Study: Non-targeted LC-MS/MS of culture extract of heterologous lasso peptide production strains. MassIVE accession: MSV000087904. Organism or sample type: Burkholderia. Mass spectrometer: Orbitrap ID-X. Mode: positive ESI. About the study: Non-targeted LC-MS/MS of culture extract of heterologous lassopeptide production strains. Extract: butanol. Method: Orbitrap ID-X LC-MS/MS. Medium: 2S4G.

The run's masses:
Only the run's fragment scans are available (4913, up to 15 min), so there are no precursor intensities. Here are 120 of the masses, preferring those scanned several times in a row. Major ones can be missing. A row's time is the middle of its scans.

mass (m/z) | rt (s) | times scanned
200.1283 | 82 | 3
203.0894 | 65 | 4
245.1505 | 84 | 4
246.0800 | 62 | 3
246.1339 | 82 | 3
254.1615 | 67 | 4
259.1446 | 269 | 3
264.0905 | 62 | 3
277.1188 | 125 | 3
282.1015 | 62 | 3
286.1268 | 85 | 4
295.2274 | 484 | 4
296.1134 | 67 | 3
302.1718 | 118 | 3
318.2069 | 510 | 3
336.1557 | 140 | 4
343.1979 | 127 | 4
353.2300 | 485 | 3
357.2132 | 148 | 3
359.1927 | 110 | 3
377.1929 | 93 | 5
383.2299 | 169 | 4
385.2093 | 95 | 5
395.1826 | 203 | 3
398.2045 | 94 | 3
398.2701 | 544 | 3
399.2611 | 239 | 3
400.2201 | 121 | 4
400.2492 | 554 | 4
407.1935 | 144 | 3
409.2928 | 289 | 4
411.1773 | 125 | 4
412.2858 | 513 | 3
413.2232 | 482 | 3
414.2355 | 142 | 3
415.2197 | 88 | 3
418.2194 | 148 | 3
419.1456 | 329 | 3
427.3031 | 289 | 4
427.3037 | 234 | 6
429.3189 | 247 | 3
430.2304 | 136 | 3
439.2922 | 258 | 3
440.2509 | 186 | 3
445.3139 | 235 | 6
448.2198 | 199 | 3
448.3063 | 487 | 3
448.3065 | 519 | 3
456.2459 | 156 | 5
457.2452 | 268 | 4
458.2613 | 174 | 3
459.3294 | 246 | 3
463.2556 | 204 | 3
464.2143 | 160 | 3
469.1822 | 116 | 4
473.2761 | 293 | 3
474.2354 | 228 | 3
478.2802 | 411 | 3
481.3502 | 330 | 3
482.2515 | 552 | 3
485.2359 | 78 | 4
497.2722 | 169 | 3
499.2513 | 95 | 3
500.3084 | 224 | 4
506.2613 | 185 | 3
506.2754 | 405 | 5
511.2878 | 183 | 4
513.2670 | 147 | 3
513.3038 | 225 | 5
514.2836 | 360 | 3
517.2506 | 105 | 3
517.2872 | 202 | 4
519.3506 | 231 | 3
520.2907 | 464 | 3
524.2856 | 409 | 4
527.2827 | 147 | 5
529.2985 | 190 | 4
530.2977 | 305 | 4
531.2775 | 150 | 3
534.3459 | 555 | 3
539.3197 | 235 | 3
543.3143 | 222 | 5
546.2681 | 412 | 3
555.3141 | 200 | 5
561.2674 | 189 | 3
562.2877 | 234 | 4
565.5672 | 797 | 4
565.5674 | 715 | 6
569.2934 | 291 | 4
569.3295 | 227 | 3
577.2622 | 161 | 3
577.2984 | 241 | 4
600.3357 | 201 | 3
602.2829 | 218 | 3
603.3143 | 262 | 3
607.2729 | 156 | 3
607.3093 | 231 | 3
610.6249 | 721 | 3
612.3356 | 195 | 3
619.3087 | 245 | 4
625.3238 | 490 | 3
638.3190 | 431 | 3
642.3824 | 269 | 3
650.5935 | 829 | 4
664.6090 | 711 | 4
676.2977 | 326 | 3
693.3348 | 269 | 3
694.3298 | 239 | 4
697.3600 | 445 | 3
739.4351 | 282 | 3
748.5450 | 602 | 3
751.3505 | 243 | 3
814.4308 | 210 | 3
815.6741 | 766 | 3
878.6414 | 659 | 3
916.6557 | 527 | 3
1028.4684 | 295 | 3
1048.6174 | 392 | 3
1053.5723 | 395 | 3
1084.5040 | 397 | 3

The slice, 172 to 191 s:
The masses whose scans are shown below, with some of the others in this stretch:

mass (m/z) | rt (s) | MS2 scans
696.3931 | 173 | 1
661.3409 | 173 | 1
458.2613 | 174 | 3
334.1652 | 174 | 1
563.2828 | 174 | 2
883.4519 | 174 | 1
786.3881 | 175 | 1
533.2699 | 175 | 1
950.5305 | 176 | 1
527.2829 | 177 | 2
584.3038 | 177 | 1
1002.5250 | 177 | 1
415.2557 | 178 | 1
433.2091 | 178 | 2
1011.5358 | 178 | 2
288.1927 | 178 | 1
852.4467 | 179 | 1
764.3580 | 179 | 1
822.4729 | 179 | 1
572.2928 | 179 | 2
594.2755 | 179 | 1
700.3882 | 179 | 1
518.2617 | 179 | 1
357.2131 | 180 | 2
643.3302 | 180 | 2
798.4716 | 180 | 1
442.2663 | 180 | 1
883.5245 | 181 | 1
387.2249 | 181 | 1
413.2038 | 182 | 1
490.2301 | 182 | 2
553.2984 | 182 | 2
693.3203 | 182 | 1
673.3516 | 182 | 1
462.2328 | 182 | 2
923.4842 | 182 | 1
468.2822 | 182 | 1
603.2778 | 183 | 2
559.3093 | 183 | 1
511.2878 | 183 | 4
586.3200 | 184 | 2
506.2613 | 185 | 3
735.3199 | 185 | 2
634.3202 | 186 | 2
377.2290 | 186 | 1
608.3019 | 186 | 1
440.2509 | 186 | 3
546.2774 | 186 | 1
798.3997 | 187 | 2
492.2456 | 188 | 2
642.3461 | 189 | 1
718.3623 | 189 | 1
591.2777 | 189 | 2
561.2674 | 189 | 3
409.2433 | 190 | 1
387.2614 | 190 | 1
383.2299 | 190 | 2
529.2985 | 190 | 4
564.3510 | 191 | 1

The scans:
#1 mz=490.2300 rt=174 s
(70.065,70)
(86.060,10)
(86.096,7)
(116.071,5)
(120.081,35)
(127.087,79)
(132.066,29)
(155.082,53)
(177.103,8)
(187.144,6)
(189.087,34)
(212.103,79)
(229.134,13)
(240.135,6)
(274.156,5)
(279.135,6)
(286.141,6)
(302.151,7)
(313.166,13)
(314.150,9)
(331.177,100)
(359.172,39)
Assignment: Ion C23H32N5O7+, likely [M+H]+ of C23H31N5O7; structure open.
Assigned peaks:
  70.065: C4H8N+
  86.060: C4H8NO+
  86.096: C5H12N+
  116.071: C5H10NO2+
  120.081: C8H10N+
  127.087: C6H11N2O+
  132.066: C5H10NO3+
  155.082: C7H11N2O2+
  177.103: C10H13N2O+
  187.144: C9H19N2O2+
  189.087: C7H13N2O4+
  212.103: C9H14N3O3+
  229.134: C14H17N2O+
  240.135: C11H18N3O3+
  274.156: C15H20N3O2+
  279.135: C14H19N2O4+
  286.141: C12H20N3O5+
  302.151: C16H20N3O3+
  313.166: C17H21N4O2+
  314.150: C17H20N3O3+
  331.177: C17H23N4O3+
  359.172: C18H23N4O4+

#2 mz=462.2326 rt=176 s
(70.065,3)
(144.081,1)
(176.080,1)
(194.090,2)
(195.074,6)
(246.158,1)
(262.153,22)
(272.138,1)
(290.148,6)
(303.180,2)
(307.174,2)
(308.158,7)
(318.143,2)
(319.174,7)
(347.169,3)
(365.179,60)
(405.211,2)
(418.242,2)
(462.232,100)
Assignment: Ion C20H33N5NaO6+, likely [M+Na]+ of C20H33N5O6; structure open.
Assigned peaks:
  70.065: C4H8N+
  195.074: C7H12N2NaO3+
  262.153: C12H21N3NaO2+
  290.148: C13H21N3NaO3+
  308.158: C13H23N3NaO4+
  319.174: C14H24N4NaO3+
  347.169: C15H24N4NaO4+
  365.179: C15H26N4NaO5+
  462.232: precursor
Chance of each structure for C20H33N5O6 [M+Na]+:
  0.13 CC(C)CC(NC(=O)C1CCCN1C(=O)CN)C(=O)NCC(=O)N1CCCC1C(=O)O
  0.03 CCC(C)C(NC(=O)C1CCCN1C(=O)CN)C(=O)NCC(=O)N1CCCC1C(=O)O
  0.84 none of these

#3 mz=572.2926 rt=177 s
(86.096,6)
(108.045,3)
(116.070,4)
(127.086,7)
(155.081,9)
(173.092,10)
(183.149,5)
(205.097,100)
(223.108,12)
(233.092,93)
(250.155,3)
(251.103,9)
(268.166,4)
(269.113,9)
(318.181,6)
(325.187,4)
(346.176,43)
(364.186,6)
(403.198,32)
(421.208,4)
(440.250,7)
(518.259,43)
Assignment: Tentative composition C25H42N5O10+. The call may need more than this one scan.
Assigned peaks:
  86.096: C5H12N+
  127.086: C6H11N2O+
  155.081: C7H11N2O2+
  173.092: C7H13N2O3+
  183.149: C10H19N2O+
  205.097: C11H13N2O2+
  223.108: C11H15N2O3+
  233.092: C12H13N2O3+
  251.103: C12H15N2O4+
  268.166: C13H22N3O3+
  269.113: C12H17N2O5+
  318.181: C17H24N3O3+
  346.176: C18H24N3O4+
  364.186: C18H26N3O5+
  403.198: C19H31O9+
  440.250: C20H34N5O6+
  518.259: C25H36N5O7+

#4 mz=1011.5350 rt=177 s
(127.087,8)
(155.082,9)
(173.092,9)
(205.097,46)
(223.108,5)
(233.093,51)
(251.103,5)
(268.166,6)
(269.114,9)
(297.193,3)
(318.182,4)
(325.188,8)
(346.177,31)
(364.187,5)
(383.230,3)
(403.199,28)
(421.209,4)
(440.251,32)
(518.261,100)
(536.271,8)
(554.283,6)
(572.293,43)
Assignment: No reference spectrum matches. Formula: undetermined. By mass alone: 173.092 C7H13N2O3+, 155.082 C7H11N2O2+, 127.087 C6H11N2O+.

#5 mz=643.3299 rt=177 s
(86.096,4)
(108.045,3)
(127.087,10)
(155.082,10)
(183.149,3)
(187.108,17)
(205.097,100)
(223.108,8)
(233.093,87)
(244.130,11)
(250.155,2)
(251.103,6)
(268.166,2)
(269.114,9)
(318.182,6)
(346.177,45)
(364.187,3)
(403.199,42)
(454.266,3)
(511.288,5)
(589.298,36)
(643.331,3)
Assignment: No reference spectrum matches. Formula: undetermined. Mass differences fit 3 H2O to 589.298. By mass alone: 155.082 C7H11N2O2+, 127.087 C6H11N2O+.

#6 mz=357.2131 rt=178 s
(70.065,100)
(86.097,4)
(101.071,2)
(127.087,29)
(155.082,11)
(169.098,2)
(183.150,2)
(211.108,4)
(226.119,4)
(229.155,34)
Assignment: [M+H]+ of C16H28N4O5; a weak lead is CCC(C)C(NC(=O)C1CCCN1C(=O)CNC(=O)C(C)N)C(=O)O or something close to it. Class: Polypeptides.
Assigned peaks:
  70.065: C4H8N+
  127.087: C6H11N2O+
  155.082: C7H11N2O2+
  229.155: C11H21N2O3+
Chance of each structure for C16H28N4O5 [M+H]+:
  0.24 CCC(C)C(NC(=O)C1CCCN1C(=O)CNC(=O)C(C)N)C(=O)O
  0.03 CC(C)CC(NC(=O)C1CCCN1C(=O)CNC(=O)C(C)N)C(=O)O (in silico)
  0.73 none of these

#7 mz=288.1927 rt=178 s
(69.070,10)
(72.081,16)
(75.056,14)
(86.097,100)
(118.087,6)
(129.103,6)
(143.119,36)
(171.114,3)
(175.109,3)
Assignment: [M+H]+ of C13H25N3O4; a weak lead is Ile-Gly-Val, CCC(C)C(N)C(=O)NCC(=O)NC(C(=O)O)C(C)C or something close to it.
Assigned peaks:
  69.070: C5H9+
  72.081: C4H10N+
  75.056: C2H7N2O+
  86.097: C5H12N+
  118.087: C5H12NO2+
  129.103: C6H13N2O+

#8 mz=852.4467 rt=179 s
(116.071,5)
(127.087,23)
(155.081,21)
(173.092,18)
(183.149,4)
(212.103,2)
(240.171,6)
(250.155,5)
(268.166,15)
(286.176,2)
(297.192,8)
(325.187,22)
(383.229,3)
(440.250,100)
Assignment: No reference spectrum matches. Formula: undetermined. By mass alone: 173.092 C7H13N2O3+, 155.081 C7H11N2O2+, 127.087 C6H11N2O+.

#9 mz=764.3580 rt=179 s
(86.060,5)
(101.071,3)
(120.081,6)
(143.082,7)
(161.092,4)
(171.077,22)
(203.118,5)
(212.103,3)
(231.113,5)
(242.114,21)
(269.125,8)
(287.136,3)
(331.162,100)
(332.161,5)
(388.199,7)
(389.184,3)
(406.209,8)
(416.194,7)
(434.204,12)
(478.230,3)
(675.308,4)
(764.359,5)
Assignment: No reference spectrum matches. Formula: undetermined. By mass alone: 171.077 C7H11N2O3+, 143.082 C6H11N2O2+, 120.081 C8H10N+, 86.060 C4H8NO+.

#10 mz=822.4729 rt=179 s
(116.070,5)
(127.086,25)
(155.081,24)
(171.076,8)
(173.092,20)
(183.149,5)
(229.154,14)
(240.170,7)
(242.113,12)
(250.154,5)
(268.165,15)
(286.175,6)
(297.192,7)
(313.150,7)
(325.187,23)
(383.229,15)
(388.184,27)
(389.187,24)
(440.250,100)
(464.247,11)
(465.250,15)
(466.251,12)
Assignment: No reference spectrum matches. Formula: undetermined. By mass alone: 173.092 C7H13N2O3+, 171.076 C7H11N2O3+.

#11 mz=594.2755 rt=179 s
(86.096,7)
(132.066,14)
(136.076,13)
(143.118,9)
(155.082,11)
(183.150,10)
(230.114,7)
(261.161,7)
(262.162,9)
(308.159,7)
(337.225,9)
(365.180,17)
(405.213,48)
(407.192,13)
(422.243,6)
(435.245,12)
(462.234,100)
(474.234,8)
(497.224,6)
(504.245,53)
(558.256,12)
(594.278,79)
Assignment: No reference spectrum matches. Formula: undetermined. Mass differences fit C5H8O4 to 462.234. By mass alone: 155.082 C7H11N2O2+, 143.118 C7H15N2O+, 136.076 C8H10NO+, 132.066 C5H10NO3+, 86.096 C5H12N+.

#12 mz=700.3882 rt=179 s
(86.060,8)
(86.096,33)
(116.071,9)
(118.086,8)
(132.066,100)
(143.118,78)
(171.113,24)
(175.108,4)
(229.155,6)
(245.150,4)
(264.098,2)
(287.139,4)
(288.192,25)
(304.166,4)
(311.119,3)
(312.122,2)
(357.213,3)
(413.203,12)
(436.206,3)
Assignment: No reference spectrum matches. Candidate ion formulas, none certain: C40H51FN5O5+ 0.25. By mass alone: 171.113 C8H15N2O2+, 143.118 C7H15N2O+, 132.066 C5H10NO3+, 118.086 C5H12NO2+, 116.071 C5H10NO2+, 86.096 C5H12N+, 86.060 C4H8NO+.

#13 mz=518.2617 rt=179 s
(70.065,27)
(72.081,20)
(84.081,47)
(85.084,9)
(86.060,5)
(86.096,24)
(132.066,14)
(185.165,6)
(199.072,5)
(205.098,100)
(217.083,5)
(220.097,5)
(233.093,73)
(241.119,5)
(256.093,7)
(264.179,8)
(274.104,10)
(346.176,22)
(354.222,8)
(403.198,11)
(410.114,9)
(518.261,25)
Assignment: Tentative composition C25H36N5O7+.
Assigned peaks:
  70.065: C4H8N+
  72.081: C4H10N+
  84.081: C5H10N+
  86.060: C4H8NO+
  86.096: C5H12N+
  132.066: C5H10NO3+
  185.165: C10H21N2O+
  199.072: C8H11N2O4+
  205.098: C11H13N2O2+
  217.083: C8H13N2O5+
  220.097: C12H14NO3+
  233.093: C12H13N2O3+
  241.119: C11H17N2O4+
  256.093: C10H14N3O5+
  274.104: C10H16N3O6+
  346.176: C18H24N3O4+
  403.198: C20H27N4O5+
  518.261: precursor

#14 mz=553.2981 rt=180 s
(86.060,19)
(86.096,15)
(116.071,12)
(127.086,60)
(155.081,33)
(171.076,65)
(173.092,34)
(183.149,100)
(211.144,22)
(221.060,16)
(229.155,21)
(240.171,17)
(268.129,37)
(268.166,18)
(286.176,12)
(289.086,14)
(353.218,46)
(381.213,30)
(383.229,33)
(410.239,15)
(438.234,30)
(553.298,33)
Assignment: Ion C25H41N6O8+, likely [M+H]+ of C25H40N6O8; structure open.
Assigned peaks:
  86.060: C4H8NO+
  86.096: C5H12N+
  116.071: C5H10NO2+
  127.086: C6H11N2O+
  155.081: C7H11N2O2+
  171.076: C7H11N2O3+
  173.092: C7H13N2O3+
  183.149: C10H19N2O+
  211.144: C11H19N2O2+
  221.060: C15H9O2+
  229.155: C11H21N2O3+
  240.171: C12H22N3O2+
  268.129: C12H18N3O4+
  268.166: C13H22N3O3+
  286.176: C13H24N3O4+
  289.086: C19H13O3+
  381.213: C18H29N4O5+
  383.229: C18H31N4O5+
  410.239: C19H32N5O5+
  438.234: C20H32N5O6+
  553.298: precursor

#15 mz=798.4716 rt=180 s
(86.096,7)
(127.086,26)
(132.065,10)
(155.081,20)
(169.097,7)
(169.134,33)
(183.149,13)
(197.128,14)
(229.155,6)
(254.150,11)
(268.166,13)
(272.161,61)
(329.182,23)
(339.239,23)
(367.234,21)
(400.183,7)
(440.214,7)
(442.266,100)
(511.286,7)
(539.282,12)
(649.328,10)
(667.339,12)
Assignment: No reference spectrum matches. Formula: undetermined. By mass alone: 169.134 C9H17N2O+, 169.097 C8H13N2O2+, 155.081 C7H11N2O2+, 132.065 C5H10NO3+, 127.086 C6H11N2O+, 86.096 C5H12N+.

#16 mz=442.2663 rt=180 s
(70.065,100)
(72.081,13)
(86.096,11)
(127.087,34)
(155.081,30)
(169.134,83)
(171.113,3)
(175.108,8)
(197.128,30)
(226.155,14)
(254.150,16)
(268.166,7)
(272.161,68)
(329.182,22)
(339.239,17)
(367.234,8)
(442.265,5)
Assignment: [M+H]+ of C20H35N5O6; a weak lead is CCC(C)C(N)C(=O)N1CCCC1C(=O)NCC(=O)NC(C(=O)NCC(=O)O)C(C)C or something close to it. Class: Polypeptides.
Assigned peaks:
  70.065: C4H8N+
  72.081: C4H10N+
  86.096: C5H12N+
  127.087: C6H11N2O+
  155.081: C7H11N2O2+
  169.134: C9H17N2O+
  175.108: C7H15N2O3+
  197.128: C10H17N2O2+
  226.155: C11H20N3O2+
  254.150: C12H20N3O3+
  268.166: C13H22N3O3+
  272.161: C12H22N3O4+
  329.182: C14H25N4O5+
  339.239: C17H31N4O3+
  367.234: C18H31N4O4+
  442.265: precursor

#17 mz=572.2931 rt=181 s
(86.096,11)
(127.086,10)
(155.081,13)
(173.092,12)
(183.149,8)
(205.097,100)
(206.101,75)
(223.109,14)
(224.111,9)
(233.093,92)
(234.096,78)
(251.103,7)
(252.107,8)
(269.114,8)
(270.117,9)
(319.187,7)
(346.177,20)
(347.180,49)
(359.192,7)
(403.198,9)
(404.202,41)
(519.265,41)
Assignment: Tentative composition C25H42N5O10+. The call may need more than this one scan.
Assigned peaks:
  86.096: C5H12N+
  127.086: C6H11N2O+
  155.081: C7H11N2O2+
  173.092: C7H13N2O3+
  183.149: C10H19N2O+
  205.097: C11H13N2O2+
  223.109: C11H15N2O3+
  233.093: C12H13N2O3+
  251.103: C12H15N2O4+
  252.107: C9H18NO7+
  269.114: C12H17N2O5+
  319.187: C14H27N2O6+
  346.177: C18H24N3O4+
  404.202: C17H30N3O8+
  519.265: C22H39N4O10+

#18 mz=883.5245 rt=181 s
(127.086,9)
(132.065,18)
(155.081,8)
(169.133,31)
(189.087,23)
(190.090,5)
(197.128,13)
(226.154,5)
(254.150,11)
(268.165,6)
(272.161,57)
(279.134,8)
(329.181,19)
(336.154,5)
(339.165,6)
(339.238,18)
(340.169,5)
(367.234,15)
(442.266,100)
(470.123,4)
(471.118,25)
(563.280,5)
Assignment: Elutes with scan 16, and the two masses fit one molecule, C20H35N5O6, as [M+H]+ there and [2M+H]+ here. The ion is then C40H71N10O12+.
Assigned peaks:
  127.086: C6H11N2O+
  132.065: C5H10NO3+
  155.081: C7H11N2O2+
  169.133: C9H17N2O+
  189.087: C7H13N2O4+
  197.128: C10H17N2O2+
  254.150: C12H20N3O3+
  268.165: C13H22N3O3+
  272.161: C12H22N3O4+
  279.134: C14H19N2O4+

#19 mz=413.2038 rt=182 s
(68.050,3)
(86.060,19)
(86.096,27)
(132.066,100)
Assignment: Ion C18H29N4O7+, likely [M+H]+ of C18H28N4O7; structure open.
Assigned peaks:
  86.060: C4H8NO+
  86.096: C5H12N+
  132.066: C5H10NO3+

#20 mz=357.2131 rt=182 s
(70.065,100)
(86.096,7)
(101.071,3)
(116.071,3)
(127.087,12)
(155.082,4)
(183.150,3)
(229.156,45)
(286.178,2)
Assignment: [M+H]+ of C16H28N4O5; a weak lead is CCC(C)C(NC(=O)C1CCCN1C(=O)CNC(=O)C(C)N)C(=O)O or something close to it.
Assigned peaks:
  70.065: C4H8N+
  86.096: C5H12N+
  127.087: C6H11N2O+
  155.082: C7H11N2O2+
  229.156: C11H21N2O3+
Chance of each structure for C16H28N4O5 [M+H]+:
  0.24 CCC(C)C(NC(=O)C1CCCN1C(=O)CNC(=O)C(C)N)C(=O)O
  0.03 CC(C)CC(NC(=O)C1CCCN1C(=O)CNC(=O)C(C)N)C(=O)O (in silico)
  0.73 none of these

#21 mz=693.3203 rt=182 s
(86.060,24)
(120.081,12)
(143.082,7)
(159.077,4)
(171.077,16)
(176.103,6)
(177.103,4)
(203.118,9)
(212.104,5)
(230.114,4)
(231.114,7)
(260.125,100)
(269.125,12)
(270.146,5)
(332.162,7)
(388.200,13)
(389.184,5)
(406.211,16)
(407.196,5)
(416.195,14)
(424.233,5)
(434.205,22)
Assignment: Tentative composition C30H45N8O11+.
Assigned peaks:
  86.060: C4H8NO+
  120.081: C8H10N+
  143.082: C6H11N2O2+
  171.077: C7H11N2O3+
  176.103: C6H14N3O3+
  177.103: C10H13N2O+
  203.118: C12H15N2O+
  212.104: C9H14N3O3+
  231.114: C13H15N2O2+
  407.196: C24H27N2O4+
  416.195: C22H28N2O6+•
  424.233: C22H34NO7+

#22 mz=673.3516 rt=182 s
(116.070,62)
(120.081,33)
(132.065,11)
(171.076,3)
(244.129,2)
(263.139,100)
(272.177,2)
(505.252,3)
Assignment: Tentative composition C28H49N8O11+. A better scan would help confirm this.
Assigned peaks:
  116.070: C5H10NO2+
  120.081: C8H10N+
  132.065: C5H10NO3+
  263.139: C14H19N2O3+

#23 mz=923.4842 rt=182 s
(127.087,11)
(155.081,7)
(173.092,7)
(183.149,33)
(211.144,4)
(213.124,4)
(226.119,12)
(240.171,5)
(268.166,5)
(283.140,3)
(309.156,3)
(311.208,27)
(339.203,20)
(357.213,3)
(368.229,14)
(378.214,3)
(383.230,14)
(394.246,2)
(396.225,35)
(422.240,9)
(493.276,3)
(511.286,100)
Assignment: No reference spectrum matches. Formula: undetermined. By mass alone: 173.092 C7H13N2O3+, 155.081 C7H11N2O2+, 127.087 C6H11N2O+.

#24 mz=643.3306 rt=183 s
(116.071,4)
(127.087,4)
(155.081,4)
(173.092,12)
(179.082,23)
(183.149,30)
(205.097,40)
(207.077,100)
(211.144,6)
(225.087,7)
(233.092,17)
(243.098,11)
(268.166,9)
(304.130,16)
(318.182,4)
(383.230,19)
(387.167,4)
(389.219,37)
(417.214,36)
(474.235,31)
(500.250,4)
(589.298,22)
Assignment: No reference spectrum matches. Formula: undetermined. Mass differences fit 3 H2O to 589.298. By mass alone: 173.092 C7H13N2O3+.

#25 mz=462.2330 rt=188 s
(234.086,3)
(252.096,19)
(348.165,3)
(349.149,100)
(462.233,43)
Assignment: Ion C20H33N5NaO6+, likely [M+Na]+ of C20H33N5O6; structure open.
Assigned peaks:
  252.096: C9H15N3NaO4+
  349.149: C14H22N4NaO5+
  462.233: precursor

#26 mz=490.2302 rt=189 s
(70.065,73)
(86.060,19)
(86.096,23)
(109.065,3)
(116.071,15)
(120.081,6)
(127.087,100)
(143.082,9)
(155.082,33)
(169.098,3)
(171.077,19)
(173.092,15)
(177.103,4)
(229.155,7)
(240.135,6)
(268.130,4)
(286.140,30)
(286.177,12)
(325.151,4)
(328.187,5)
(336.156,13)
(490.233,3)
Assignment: Ion C23H32N5O7+, likely [M+H]+ of C23H31N5O7; structure open.
Assigned peaks:
  70.065: C4H8N+
  86.060: C4H8NO+
  86.096: C5H12N+
  116.071: C5H10NO2+
  120.081: C8H10N+
  127.087: C6H11N2O+
  143.082: C6H11N2O2+
  155.082: C7H11N2O2+
  171.077: C7H11N2O3+
  173.092: C7H13N2O3+
  177.103: C10H13N2O+
  229.155: C11H21N2O3+
  240.135: C11H18N3O3+
  268.130: C12H18N3O4+
  286.140: C12H20N3O5+
  286.177: C13H24N3O4+
  328.187: C15H26N3O5+
  336.156: C16H22N3O5+
  490.233: precursor
Chance of each structure for C23H31N5O7 [M+H]+:
  0.21 NCC(=O)N1CCCC1C(=O)N1CC(O)CC1C(=O)NCC(=O)NC(Cc1ccccc1)C(=O)O (in silico)
  0.79 none of these

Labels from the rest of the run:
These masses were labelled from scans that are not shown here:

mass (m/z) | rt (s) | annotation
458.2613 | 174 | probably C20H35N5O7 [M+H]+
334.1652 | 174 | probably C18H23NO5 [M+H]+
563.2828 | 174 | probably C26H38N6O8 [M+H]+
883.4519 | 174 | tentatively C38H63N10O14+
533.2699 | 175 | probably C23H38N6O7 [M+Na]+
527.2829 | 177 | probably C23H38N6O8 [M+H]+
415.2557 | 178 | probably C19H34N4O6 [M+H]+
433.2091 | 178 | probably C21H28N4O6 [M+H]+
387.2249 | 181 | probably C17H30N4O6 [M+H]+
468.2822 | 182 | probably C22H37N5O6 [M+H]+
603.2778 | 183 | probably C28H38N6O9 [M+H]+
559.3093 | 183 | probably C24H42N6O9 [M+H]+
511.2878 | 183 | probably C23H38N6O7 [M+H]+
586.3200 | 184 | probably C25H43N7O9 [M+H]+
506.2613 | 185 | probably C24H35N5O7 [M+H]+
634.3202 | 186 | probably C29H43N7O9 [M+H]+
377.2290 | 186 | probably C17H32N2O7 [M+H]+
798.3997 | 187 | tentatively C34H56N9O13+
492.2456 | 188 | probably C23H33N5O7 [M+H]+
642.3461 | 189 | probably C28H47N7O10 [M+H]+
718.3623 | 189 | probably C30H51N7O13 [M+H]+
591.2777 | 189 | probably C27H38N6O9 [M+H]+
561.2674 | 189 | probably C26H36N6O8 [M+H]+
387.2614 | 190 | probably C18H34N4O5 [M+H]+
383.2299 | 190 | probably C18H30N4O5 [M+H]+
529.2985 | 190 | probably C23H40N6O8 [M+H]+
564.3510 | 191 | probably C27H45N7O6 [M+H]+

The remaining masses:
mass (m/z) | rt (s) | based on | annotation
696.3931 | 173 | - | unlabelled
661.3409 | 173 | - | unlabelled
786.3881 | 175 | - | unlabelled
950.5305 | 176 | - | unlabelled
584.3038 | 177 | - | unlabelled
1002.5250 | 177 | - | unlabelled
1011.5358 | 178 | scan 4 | unlabelled
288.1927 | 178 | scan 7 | tentatively Ile-Gly-Val or an isomer, C13H25N3O4 [M+H]+
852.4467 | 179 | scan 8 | unlabelled
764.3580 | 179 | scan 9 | unlabelled
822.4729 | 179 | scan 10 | unlabelled
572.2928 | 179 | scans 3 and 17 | tentatively C25H42N5O10+
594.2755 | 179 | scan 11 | unlabelled
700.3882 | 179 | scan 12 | unlabelled
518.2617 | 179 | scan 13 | tentatively C25H36N5O7+
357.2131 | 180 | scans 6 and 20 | tentatively CCC(C)C(NC(=O)C1CCCN1C(=O)CNC(=O)C(C)N)C(=O)O or an isomer, C16H28N4O5 [M+H]+
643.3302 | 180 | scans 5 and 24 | unlabelled
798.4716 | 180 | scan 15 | unlabelled
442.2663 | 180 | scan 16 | tentatively CCC(C)C(N)C(=O)N1CCCC1C(=O)NCC(=O)NC(C(=O)NCC(=O)O)C(C)C or an isomer, C20H35N5O6 [M+H]+
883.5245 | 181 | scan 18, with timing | probably [2M+H]+ of the molecule that gives 442.2663 (C20H35N5O6)
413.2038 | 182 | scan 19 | probably C18H28N4O7 [M+H]+
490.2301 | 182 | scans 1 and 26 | probably C23H31N5O7 [M+H]+
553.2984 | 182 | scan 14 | probably C25H40N6O8 [M+H]+
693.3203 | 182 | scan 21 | tentatively C30H45N8O11+
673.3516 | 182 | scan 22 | tentatively C28H49N8O11+
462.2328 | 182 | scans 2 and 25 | probably C20H33N5O6 [M+Na]+
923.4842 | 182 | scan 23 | unlabelled
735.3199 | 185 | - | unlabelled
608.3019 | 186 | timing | probably [M+Na]+ of the molecule that gives 586.3200 (C25H43N7O9)
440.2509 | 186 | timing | probably [M+H]+ of the molecule that gives 462.2328 (C20H33N5O6)
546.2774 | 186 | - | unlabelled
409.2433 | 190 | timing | probably [M+Na]+ of the molecule that gives 387.2614 (C18H34N4O5)

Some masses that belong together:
- At 180 s, 2 masses probably come from one molecule, tentatively CCC(C)C(N)C(=O)N1CCCC1C(=O)NCC(=O)NC(C(=O)NCC(=O)O)C(C)C or an isomer (C20H35N5O6): 442.2663 [M+H]+ and 883.5245 [2M+H]+.
- At 182 s, 2 masses probably come from one molecule, C20H33N5O6: 462.2328 [M+Na]+ and 440.2509 [M+H]+.
- At 184 s, 2 masses probably come from one molecule, C25H43N7O9: 586.3200 [M+H]+ and 608.3019 [M+Na]+.
- At 190 s, 2 masses probably come from one molecule, C18H34N4O5: 387.2614 [M+H]+ and 409.2433 [M+Na]+.